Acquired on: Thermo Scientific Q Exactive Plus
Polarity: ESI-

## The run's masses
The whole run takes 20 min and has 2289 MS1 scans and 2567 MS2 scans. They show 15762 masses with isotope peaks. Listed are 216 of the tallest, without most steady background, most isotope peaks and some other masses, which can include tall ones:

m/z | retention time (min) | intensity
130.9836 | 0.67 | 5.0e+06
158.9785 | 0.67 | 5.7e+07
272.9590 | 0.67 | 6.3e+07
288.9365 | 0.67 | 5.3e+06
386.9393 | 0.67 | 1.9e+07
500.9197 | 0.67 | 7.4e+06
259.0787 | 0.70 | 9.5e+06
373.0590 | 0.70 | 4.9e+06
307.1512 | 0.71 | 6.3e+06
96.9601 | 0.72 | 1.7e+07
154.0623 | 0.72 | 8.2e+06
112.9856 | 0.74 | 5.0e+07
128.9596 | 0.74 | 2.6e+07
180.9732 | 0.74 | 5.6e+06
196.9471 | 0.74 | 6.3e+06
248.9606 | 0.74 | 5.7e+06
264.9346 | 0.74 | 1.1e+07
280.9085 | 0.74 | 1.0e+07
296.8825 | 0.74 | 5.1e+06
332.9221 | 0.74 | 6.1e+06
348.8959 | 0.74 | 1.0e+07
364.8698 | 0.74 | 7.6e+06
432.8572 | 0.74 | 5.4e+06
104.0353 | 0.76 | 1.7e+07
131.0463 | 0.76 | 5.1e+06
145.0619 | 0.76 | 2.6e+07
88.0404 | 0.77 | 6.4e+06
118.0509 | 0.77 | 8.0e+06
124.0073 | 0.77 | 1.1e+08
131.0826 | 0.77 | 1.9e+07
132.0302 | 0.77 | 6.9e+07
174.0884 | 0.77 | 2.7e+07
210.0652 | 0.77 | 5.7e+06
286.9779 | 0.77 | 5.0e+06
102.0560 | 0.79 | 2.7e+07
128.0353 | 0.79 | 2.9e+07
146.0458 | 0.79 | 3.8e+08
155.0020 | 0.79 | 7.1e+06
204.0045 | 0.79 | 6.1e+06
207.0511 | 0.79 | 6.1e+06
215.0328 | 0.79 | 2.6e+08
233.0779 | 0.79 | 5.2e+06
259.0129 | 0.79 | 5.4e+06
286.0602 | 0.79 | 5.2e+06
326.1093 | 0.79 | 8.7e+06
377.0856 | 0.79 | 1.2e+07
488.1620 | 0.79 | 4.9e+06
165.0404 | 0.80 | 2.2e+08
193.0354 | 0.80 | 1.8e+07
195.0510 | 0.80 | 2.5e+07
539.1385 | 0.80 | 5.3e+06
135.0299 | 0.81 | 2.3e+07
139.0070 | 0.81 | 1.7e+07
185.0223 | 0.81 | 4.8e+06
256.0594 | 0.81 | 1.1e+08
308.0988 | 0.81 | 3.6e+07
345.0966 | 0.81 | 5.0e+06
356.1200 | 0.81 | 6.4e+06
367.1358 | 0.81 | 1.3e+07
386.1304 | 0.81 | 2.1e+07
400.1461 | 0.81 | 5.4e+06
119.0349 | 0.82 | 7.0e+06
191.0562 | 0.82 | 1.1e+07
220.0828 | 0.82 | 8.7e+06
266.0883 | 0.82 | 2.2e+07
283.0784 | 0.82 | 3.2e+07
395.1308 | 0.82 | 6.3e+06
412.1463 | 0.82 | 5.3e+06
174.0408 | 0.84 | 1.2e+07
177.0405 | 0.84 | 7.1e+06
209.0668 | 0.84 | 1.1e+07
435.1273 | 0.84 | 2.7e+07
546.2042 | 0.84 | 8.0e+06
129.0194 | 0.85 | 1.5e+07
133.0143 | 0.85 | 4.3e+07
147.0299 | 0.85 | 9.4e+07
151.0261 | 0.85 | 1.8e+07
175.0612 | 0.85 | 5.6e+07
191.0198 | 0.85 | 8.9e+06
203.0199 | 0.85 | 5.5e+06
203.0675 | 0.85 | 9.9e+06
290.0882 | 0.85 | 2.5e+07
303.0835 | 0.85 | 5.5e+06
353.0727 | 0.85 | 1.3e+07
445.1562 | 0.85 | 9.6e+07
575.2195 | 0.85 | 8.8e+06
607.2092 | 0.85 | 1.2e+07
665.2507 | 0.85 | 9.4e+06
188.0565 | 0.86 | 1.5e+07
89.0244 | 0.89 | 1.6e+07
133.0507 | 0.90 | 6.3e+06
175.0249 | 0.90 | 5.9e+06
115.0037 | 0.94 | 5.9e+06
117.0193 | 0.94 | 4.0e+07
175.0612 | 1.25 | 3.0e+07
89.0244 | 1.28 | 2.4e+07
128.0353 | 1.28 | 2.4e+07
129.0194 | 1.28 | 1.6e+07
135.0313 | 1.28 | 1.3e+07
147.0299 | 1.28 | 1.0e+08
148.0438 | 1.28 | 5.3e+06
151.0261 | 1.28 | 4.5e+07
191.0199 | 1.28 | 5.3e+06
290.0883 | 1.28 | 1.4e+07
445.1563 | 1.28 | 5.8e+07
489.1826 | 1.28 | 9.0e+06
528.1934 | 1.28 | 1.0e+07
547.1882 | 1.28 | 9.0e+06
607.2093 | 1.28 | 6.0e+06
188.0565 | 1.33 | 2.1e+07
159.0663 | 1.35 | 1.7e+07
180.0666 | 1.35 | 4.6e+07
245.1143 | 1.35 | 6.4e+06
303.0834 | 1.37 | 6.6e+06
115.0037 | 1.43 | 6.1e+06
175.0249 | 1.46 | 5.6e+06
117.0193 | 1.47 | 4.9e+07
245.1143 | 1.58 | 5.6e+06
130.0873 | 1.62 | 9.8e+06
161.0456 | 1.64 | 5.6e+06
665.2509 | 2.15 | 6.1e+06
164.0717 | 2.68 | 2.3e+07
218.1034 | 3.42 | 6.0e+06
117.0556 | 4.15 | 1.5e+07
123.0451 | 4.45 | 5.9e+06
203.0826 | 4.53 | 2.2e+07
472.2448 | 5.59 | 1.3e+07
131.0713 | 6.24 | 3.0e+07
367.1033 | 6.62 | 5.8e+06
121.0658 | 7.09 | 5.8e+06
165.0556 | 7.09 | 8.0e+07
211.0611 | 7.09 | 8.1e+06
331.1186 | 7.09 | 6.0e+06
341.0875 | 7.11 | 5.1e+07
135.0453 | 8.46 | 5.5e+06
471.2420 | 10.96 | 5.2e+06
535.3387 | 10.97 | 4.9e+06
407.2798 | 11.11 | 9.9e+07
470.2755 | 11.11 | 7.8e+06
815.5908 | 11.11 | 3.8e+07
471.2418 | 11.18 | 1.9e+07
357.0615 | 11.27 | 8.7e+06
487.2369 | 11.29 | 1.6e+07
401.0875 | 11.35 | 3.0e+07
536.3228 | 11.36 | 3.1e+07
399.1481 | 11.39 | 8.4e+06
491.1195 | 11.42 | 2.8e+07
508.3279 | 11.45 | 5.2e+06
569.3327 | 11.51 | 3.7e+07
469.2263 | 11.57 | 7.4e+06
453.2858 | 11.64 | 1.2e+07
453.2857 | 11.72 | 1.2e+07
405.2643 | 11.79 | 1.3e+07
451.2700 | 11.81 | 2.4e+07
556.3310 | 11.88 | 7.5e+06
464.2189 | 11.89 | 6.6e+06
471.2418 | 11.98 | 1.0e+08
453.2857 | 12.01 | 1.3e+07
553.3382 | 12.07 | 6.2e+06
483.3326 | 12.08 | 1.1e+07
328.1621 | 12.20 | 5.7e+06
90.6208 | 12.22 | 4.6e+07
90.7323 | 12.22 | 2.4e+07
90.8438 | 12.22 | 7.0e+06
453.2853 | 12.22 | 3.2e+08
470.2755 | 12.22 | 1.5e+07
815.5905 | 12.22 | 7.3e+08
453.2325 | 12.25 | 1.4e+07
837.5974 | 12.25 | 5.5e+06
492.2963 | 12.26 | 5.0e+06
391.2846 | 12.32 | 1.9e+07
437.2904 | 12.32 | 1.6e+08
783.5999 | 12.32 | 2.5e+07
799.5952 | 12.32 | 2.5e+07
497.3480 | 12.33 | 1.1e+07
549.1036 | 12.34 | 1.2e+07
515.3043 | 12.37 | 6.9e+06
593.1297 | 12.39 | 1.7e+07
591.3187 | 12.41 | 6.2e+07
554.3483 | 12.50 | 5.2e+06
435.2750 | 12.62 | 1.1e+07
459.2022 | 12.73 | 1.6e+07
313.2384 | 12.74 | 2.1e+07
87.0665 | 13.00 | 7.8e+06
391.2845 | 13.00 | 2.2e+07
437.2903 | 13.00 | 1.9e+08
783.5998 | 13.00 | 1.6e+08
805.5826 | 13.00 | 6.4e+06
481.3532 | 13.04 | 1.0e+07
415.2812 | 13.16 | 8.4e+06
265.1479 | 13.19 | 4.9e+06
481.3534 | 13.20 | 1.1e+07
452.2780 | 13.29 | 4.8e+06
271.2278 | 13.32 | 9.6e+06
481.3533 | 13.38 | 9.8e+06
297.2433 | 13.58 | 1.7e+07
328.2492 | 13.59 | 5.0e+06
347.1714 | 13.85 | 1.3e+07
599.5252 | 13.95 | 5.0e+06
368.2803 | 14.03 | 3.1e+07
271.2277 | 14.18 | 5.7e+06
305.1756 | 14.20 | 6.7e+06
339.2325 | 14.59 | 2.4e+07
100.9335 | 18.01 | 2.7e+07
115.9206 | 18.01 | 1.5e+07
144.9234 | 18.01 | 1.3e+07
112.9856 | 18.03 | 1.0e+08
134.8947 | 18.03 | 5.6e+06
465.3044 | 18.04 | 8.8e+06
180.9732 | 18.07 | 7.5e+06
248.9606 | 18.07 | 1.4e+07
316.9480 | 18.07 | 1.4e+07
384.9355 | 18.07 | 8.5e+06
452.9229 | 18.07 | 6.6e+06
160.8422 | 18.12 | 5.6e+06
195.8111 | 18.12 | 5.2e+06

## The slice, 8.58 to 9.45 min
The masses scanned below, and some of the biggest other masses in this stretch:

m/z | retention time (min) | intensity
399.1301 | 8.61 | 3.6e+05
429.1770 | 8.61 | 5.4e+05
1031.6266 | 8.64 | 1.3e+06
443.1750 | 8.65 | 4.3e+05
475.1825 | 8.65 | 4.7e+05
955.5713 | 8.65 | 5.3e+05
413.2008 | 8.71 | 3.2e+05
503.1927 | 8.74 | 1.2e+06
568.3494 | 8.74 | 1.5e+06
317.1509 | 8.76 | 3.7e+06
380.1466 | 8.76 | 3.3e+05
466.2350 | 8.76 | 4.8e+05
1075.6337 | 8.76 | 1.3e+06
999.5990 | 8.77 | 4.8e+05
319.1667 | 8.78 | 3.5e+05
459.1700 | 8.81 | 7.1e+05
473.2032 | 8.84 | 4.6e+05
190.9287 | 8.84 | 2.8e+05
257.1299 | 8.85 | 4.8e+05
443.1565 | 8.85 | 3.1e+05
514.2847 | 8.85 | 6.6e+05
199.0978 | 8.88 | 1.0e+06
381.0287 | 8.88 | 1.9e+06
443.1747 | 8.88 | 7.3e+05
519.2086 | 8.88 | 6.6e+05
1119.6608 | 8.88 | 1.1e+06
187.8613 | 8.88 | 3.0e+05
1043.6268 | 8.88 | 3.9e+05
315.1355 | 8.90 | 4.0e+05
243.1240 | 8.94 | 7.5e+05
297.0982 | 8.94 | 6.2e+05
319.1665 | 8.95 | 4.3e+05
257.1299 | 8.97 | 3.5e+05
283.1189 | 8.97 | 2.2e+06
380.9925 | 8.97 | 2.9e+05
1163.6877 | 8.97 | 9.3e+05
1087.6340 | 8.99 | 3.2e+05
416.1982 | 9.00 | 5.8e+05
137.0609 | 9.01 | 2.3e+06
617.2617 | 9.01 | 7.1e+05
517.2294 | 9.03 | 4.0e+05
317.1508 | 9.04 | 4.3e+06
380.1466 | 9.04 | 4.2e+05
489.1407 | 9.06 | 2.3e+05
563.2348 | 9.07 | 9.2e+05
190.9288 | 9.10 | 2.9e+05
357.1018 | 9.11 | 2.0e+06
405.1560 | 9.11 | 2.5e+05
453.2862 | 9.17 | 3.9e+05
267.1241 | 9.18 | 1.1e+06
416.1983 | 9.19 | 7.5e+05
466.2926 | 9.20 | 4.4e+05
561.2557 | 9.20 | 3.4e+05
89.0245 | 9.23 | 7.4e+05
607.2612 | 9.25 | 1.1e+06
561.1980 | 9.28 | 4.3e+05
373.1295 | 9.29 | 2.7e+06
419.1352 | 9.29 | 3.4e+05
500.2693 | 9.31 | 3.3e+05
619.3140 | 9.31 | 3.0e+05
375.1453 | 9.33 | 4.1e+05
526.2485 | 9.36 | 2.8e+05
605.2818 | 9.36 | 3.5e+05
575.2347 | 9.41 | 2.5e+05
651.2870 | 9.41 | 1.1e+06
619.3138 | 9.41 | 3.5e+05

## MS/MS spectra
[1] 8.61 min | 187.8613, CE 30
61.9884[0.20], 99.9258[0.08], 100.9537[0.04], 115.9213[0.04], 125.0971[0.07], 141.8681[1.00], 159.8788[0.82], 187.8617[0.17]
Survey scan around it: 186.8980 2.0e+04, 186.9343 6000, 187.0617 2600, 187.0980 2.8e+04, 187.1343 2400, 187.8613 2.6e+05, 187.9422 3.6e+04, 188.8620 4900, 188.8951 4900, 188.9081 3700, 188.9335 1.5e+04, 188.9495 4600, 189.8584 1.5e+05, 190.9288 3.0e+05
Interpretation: Reads as inorganic or metal-containing ion.

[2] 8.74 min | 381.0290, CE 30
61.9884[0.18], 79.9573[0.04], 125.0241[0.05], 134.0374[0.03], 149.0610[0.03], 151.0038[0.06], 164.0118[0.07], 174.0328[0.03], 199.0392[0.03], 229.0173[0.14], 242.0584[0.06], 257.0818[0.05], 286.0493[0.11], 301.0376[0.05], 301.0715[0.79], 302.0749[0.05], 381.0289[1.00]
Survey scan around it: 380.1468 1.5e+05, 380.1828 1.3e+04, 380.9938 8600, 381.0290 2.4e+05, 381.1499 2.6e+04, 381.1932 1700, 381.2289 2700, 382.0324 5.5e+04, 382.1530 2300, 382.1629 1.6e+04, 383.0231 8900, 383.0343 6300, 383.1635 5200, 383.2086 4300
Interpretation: The ion is C16H13O9S-.
Fragment ions: 125.0241 C6H5O3- | 149.0610 C9H9O2- | 199.0392 C12H7O3- (loss of C4H6O6S) | 229.0173 C9H9O5S- (loss of C7H4O4) | 257.0818 C15H13O4- (loss of CO5S) | 301.0715 C16H13O6- (loss of SO3) | 381.0289 precursor

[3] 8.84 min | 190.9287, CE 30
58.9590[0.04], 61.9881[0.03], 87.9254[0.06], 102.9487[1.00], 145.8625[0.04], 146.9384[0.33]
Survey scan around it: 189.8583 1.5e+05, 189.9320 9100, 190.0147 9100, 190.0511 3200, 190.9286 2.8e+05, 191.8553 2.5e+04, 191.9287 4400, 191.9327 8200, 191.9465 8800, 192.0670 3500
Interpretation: Reads as inorganic or metal-containing ion.

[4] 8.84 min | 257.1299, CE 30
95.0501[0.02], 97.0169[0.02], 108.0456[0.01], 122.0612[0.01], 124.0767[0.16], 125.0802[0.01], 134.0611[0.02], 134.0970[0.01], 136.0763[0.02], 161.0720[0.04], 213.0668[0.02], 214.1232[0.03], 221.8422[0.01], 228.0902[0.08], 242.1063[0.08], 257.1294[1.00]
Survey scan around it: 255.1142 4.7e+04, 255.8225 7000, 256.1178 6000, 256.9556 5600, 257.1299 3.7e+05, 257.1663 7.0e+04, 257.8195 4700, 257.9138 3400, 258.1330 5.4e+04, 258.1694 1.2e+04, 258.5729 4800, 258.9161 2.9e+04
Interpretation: C15H17N2O2-; most likely C15H18N2O2 as [M-H]-. No structure assigned.
Fragment ions: 95.0501 C6H7O- (loss of C9H10N2O) | 97.0169 C4H3NO2-• | 108.0456 C6H6NO- (loss of C9H11NO) | 122.0612 C7H8NO- (loss of C8H9NO) | 124.0767 C7H10NO- (loss of C8H7NO) | 134.0611 C8H8NO- (loss of C7H9NO) | 134.0970 C9H12N- (loss of C6H5NO2) | 136.0763 C8H10NO- (loss of C7H7NO) | 161.0720 C9H9N2O- (loss of C6H8O) | 213.0668 C12H9N2O2- (loss of C3H8) | 214.1232 C14H16NO- (loss of HNCO) | 228.0902 C13H12N2O2-• | 242.1063 C14H14N2O2-• | 257.1294 precursor

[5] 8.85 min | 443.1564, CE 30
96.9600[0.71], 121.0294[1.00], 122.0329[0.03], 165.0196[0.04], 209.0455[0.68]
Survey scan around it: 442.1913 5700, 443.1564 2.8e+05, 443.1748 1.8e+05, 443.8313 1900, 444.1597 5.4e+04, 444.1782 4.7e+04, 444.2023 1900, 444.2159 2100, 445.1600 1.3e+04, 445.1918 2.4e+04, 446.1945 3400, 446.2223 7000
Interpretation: C20H27O11-; most likely C20H28O11 as [M-H]-. No structure assigned.
Fragment ions: 121.0294 C7H5O2- | 209.0455 C10H9O5-
Chance of each structure for C20H28O11 [M-H]-: O=C(O)COCCOCCOCCOCCOC(=O)c1ccc(C(=O)OCCO)cc1 (in silico) (15%) | something else (85%)

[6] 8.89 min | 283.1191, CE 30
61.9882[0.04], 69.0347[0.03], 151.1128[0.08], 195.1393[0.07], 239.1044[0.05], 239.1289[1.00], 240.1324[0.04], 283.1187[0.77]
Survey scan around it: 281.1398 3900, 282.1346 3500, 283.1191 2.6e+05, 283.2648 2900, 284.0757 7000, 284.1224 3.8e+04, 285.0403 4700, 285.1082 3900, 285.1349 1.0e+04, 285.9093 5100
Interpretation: C14H19O6-; most likely C14H20O6 as [M-H]-. No structure assigned.
Fragment ions: 151.1128 C10H15O- (loss of C4H4O5) | 195.1393 C12H19O2- (loss of C2O4) | 239.1289 C13H19O4- (loss of CO2) | 283.1187 precursor
Chance of each structure for C14H20O6 [M-H]-: Cc1c(CCCC(C)O)oc(CCC(=O)O)c1C(=O)O (19%) | CC1OC1C1(C(=O)O)CCCCC1(C(=O)O)C1OC1C (5%) | something else (76%)

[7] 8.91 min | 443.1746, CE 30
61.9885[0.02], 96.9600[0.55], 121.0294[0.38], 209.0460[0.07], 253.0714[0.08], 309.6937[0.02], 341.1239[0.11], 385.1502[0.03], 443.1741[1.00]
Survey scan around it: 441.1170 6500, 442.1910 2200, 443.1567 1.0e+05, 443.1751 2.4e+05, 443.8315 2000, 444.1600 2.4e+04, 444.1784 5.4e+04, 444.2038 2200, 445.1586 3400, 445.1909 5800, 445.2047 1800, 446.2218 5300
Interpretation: Candidate ion formulas, none certain: C21H31O8S- 0.41.

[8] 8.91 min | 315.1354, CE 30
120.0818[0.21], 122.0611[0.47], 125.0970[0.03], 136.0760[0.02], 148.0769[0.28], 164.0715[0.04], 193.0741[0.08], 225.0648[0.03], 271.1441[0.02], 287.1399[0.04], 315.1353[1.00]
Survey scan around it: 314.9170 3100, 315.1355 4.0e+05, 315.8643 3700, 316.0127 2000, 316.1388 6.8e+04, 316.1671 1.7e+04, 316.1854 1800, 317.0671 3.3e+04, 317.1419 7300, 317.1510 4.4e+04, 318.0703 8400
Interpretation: C17H19N2O4-; most likely C17H20N2O4 as [M-H]-. No structure assigned.
Fragment ions: 120.0818 C8H10N- (loss of C9H9NO4) | 122.0611 C7H8NO- (loss of C10H11NO3) | 125.0970 C8H13O- (loss of C9H6N2O3) | 148.0769 C9H10NO- (loss of C8H9NO3) | 164.0715 C9H10NO2- (loss of C8H9NO2) | 193.0741 C10H11NO3-• | 271.1441 C16H19N2O2- (loss of CO2) | 287.1399 C16H19N2O3- (loss of CO) | 315.1353 precursor

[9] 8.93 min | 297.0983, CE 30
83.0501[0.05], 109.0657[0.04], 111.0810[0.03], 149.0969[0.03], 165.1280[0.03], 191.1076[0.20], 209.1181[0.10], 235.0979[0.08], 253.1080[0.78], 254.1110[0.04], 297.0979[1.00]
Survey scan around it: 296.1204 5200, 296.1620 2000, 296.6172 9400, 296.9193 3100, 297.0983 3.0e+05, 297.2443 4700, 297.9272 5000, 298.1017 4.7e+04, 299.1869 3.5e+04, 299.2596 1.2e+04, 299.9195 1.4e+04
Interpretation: C14H17O7-; most likely C14H18O7 as [M-H]-. No structure assigned.
Fragment ions: 83.0501 C5H7O- | 109.0657 C7H9O- (loss of C7H8O6) | 191.1076 C12H15O2- (loss of C2H2O5) | 209.1181 C12H17O3- (loss of C2O4) | 235.0979 C13H15O4- (loss of CH2O3) | 253.1080 C13H17O5- (loss of CO2) | 297.0979 precursor

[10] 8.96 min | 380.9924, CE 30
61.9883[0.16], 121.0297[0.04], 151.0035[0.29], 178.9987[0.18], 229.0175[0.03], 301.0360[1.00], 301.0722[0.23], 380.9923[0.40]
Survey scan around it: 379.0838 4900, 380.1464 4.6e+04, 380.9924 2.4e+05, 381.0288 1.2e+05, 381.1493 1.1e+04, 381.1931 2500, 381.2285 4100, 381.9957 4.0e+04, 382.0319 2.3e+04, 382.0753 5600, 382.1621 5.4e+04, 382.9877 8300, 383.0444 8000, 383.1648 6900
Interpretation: The ion is C15H9O10S-.
Fragment ions: 121.0297 C7H5O2- | 301.0360 C15H9O7- (loss of SO3) | 380.9923 precursor

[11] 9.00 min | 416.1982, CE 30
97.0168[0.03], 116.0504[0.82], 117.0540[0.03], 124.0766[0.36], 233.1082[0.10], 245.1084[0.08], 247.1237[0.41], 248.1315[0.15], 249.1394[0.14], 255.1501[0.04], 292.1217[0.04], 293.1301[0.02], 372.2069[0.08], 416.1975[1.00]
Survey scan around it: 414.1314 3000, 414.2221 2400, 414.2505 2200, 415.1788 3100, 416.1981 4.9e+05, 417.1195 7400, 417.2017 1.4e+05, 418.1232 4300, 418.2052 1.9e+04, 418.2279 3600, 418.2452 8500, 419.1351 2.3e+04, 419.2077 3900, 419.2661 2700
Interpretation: C25H26N3O3-; most likely C25H27N3O3 as [M-H]-. No structure assigned.
Fragment ions: 116.0504 C8H6N- | 124.0766 C7H10NO- | 233.1082 C16H13N2- (loss of C9H13NO3) | 245.1084 C17H13N2- (loss of C8H13NO3) | 247.1237 C17H15N2- (loss of C8H11NO3) | 248.1315 C17H16N2-• | 249.1394 C17H17N2- (loss of C8H9NO3) | 255.1501 C16H19N2O- (loss of C9H7NO2) | 372.2069 C24H26N3O- (loss of CO2) | 416.1975 precursor

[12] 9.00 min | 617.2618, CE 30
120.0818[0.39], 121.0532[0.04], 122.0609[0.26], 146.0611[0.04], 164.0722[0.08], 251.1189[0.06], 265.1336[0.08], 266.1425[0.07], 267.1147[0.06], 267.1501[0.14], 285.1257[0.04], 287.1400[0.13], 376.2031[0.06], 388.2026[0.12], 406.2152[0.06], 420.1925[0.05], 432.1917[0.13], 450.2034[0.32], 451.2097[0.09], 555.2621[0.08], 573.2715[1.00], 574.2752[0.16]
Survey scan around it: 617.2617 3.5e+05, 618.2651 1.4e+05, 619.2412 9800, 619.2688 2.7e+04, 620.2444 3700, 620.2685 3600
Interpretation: Candidate ion formulas, none certain: C33H37N4O8- 0.16. Losses from the precursor: CO2 to 573.2715.

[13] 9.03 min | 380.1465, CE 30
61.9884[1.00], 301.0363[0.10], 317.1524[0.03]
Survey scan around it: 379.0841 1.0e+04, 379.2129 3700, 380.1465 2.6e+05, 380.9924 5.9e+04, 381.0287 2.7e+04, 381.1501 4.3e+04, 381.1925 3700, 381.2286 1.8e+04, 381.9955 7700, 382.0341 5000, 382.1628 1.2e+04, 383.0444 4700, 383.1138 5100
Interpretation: Tentative composition C17H22N3O7-. A better scan would help confirm this.

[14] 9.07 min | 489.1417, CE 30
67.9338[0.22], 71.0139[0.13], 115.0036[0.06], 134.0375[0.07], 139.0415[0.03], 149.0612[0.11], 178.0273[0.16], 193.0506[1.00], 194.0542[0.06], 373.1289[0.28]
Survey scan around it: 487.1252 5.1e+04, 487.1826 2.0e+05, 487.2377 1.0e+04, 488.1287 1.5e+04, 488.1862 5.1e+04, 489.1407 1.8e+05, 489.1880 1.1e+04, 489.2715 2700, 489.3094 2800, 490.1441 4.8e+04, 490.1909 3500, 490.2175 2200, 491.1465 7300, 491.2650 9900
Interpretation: Candidate ion formulas, none certain: C25H21N4O7- 0.28.

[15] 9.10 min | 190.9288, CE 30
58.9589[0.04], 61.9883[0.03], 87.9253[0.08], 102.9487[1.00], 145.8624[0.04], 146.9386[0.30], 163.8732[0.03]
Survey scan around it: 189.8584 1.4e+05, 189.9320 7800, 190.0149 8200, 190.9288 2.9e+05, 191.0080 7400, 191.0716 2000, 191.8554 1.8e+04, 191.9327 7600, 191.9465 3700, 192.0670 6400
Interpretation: Reads as inorganic or metal-containing ion.

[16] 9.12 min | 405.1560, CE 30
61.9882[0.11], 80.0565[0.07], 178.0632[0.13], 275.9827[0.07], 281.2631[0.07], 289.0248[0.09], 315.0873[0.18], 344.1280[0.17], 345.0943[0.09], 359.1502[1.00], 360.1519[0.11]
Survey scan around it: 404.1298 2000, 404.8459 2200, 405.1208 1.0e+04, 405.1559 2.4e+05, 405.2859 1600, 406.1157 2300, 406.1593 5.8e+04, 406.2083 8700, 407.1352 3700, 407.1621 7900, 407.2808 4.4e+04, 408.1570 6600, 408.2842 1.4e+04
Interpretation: The ion is C21H25O8-.
Fragment ions: 178.0632 C10H10O3-• | 315.0873 C17H15O6- (loss of C4H10O2) | 359.1502 C20H23O6- (loss of CH2O2)

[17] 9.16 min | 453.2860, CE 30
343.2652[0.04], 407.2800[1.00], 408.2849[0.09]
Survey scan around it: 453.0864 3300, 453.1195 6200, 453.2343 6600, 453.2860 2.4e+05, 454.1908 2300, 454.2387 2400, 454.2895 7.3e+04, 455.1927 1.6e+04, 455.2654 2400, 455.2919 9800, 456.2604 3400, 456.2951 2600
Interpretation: The ion is C25H41O7-.
Fragment ions: 407.2800 C24H39O5- (loss of CH2O2)

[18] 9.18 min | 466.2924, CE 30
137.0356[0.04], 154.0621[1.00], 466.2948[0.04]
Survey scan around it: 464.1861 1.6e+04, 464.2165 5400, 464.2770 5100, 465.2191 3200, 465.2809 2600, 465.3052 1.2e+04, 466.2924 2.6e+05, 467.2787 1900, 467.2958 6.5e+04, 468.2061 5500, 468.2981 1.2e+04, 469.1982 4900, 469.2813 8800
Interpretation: Tentative composition C24H40N3O6-.
Fragment ions: 137.0356 C6H5N2O2- | 154.0621 C6H8N3O2- | 466.2948 precursor

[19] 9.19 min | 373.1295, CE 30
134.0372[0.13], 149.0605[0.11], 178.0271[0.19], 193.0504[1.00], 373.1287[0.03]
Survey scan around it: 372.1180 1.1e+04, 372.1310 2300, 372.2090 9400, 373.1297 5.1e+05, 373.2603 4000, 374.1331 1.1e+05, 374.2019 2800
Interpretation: C20H21O7-; most likely C20H22O7 as [M-H]-. No structure assigned. Likely class: Cinnamic acids and derivatives.
Fragment ions: 134.0372 C8H6O2-• | 149.0605 C9H9O2- | 178.0271 C9H6O4-• | 193.0504 C10H9O4- (loss of C10H12O3) | 373.1287 precursor

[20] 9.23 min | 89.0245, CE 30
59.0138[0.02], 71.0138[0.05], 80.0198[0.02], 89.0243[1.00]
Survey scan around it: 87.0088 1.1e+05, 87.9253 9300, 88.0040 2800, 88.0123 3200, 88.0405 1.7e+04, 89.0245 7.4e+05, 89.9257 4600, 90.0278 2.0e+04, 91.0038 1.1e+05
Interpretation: C3H5O3-; most likely C3H6O3 as [M-H]-. No structure assigned.
Fragment ions: 59.0138 C2H3O2- (loss of CH2O) | 71.0138 C3H3O2- (loss of H2O) | 89.0243 precursor

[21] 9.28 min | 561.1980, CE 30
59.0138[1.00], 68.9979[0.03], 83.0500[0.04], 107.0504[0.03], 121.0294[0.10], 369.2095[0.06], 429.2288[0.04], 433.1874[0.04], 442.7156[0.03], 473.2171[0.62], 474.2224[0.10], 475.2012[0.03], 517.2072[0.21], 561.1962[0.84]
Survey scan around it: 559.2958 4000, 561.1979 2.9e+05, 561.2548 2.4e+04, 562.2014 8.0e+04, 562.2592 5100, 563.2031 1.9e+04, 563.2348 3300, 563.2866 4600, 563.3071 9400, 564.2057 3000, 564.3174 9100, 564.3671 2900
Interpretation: Tentative composition C28H33O12-.
Fragment ions: 59.0138 C2H3O2- | 121.0294 C7H5O2- | 429.2288 C25H33O6- (loss of C3O6) | 433.1874 C23H29O8- (loss of C5H4O4) | 473.2171 C26H33O8- (loss of C2O4) | 517.2072 C27H33O10- (loss of CO2) | 561.1962 precursor

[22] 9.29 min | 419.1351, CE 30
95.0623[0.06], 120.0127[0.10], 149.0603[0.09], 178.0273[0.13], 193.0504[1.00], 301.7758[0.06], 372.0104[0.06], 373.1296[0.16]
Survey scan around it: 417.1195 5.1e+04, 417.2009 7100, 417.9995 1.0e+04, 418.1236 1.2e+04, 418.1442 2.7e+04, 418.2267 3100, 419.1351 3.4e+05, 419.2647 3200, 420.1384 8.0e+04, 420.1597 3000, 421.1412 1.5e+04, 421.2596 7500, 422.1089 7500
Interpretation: Appears at about the same time as scan 19, and together they fit one molecule, C20H22O7, as [M-H]- there and [M+HCOO]- here. So this ion is probably C21H23O9-.
Fragment ions: 149.0603 C9H9O2- | 178.0273 C9H6O4-• | 193.0504 C10H9O4- | 373.1296 C20H21O7- (loss of CH2O2)

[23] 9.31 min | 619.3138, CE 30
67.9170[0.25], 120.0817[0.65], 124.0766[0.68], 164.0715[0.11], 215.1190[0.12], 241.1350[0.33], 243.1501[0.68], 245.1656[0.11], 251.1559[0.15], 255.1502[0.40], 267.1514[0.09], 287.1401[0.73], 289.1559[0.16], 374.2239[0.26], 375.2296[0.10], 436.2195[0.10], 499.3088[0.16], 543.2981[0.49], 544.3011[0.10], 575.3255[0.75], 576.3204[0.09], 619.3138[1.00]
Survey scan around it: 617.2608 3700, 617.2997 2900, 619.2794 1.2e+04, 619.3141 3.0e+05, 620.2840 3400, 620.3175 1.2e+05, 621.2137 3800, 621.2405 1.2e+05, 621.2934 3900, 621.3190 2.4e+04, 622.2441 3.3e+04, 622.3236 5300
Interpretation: Unknown.

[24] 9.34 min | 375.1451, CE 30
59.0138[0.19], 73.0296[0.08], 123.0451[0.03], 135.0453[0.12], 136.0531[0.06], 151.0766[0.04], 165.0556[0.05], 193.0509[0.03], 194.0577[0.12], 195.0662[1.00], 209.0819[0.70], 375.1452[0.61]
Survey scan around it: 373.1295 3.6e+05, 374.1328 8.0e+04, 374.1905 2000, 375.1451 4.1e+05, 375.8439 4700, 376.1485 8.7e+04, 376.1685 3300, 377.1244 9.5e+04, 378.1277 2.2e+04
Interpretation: C20H23O7-; most likely C20H24O7 as [M-H]-. No structure assigned.
Fragment ions: 59.0138 C2H3O2- | 73.0296 C3H5O2- | 135.0453 C8H7O2- | 165.0556 C9H9O3- | 194.0577 C10H10O4-• | 195.0662 C10H11O4- (loss of C10H12O3) | 209.0819 C11H13O4- (loss of C9H10O3) | 375.1452 precursor

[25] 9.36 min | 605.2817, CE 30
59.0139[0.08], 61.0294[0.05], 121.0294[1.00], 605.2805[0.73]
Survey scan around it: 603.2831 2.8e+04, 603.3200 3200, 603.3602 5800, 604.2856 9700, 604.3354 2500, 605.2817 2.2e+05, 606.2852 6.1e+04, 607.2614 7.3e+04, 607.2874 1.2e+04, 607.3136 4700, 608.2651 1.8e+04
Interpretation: Formula C28H46O14 ([M-H]-), rings plus double bonds: 6. No structure assigned.
Fragment ions: 59.0139 C2H3O2- | 61.0294 C2H5O2- | 121.0294 C7H5O2- | 605.2805 precursor

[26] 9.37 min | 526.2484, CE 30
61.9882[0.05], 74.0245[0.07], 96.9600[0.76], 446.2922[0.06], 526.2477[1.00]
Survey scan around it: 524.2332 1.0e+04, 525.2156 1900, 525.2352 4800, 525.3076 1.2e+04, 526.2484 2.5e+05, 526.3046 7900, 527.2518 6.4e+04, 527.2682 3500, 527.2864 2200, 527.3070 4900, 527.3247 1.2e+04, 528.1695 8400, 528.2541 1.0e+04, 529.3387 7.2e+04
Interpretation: C26H40NO8S-; most likely C26H41NO8S as [M-H]-. No structure assigned. Likely class: Steroids and steroid derivatives.
Fragment ions: 74.0245 C2H4NO2- | 96.9600 HO4S- | 446.2922 C26H40NO5- (loss of SO3) | 526.2477 precursor
Chance of each structure for C26H41NO8S [M-H]-: CC(CCC(=O)NCC(=O)O)C1CCC2C3C(O)C=C4CC(OS(=O)(=O)O)CCC4(C)C3CCC12C (22%) | something else (78%)

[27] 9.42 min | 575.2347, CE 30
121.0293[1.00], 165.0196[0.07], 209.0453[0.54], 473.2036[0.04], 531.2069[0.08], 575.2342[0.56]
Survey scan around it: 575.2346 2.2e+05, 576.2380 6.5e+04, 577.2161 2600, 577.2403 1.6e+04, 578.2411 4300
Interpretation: The ion is C26H39O14-.
Fragment ions: 121.0293 C7H5O2- | 165.0196 C8H5O4- | 209.0453 C10H9O5- | 531.2069 C24H35O13- (loss of C2H4O) | 575.2342 precursor

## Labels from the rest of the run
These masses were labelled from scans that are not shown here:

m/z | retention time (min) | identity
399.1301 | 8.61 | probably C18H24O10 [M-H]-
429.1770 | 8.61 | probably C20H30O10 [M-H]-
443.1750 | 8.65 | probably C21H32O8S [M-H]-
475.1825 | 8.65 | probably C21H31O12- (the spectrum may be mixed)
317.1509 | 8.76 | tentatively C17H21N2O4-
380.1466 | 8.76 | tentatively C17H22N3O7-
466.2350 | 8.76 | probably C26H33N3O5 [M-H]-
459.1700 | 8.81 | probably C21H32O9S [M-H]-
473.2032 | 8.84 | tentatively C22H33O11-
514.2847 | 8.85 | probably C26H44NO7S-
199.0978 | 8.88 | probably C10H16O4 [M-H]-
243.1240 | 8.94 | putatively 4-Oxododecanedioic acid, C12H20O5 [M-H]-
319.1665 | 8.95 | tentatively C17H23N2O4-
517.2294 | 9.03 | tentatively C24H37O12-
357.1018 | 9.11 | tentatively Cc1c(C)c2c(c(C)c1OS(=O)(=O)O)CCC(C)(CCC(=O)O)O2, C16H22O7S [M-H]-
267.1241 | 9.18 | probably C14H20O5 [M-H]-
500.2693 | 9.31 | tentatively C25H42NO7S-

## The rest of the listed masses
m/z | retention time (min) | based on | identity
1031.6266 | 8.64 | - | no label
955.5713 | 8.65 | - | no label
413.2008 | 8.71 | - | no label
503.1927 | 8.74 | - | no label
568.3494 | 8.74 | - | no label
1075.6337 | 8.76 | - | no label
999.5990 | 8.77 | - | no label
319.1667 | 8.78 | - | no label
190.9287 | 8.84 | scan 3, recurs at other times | probably an inorganic or metal-containing ion (perhaps background, or a peak's tail)
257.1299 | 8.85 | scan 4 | probably C15H18N2O2 [M-H]-
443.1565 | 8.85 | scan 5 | probably C20H28O11 [M-H]-
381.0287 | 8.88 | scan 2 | C16H13O9S-
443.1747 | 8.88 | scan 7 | no label
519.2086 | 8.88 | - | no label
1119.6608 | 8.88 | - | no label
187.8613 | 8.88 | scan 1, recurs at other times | probably an inorganic or metal-containing ion (perhaps background, or a peak's tail)
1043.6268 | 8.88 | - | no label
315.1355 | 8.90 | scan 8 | probably C17H20N2O4 [M-H]-
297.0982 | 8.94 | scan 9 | probably C14H18O7 [M-H]-
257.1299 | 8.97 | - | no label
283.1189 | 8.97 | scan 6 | probably C14H20O6 [M-H]-
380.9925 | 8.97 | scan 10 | C15H9O10S-
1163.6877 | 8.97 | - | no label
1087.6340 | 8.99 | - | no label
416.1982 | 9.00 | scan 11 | probably C25H27N3O3 [M-H]-
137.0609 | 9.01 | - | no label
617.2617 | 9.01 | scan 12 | no label
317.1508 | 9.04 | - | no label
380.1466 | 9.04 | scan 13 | tentatively C17H22N3O7-
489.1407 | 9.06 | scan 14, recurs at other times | no label (perhaps background, or a peak's tail)
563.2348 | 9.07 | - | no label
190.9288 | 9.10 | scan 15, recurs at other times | probably an inorganic or metal-containing ion (perhaps background, or a peak's tail)
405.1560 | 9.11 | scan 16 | C21H25O8-
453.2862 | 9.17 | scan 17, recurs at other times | C25H41O7- (perhaps background, or a peak's tail)
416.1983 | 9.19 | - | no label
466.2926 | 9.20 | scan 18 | tentatively C24H40N3O6-
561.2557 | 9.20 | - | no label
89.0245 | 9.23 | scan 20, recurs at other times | probably C3H6O3 [M-H]- (perhaps background, or a peak's tail)
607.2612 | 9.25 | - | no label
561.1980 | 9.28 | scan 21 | tentatively C28H33O12-
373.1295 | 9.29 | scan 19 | probably C20H22O7 [M-H]-
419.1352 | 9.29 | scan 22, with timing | probably [M+HCOO]- of the molecule that gives 373.1295 (C20H22O7)
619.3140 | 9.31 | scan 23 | no label
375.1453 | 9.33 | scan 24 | probably C20H24O7 [M-H]-
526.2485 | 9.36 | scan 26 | probably C26H41NO8S [M-H]-
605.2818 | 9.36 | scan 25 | probably C28H46O14 [M-H]-
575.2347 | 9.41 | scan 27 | C26H39O14-
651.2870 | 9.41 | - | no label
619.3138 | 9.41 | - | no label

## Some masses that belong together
- At 9.29 min, 2 masses probably come from one molecule, C20H22O7: 373.1295 [M-H]- and 419.1352 [M+HCOO]-.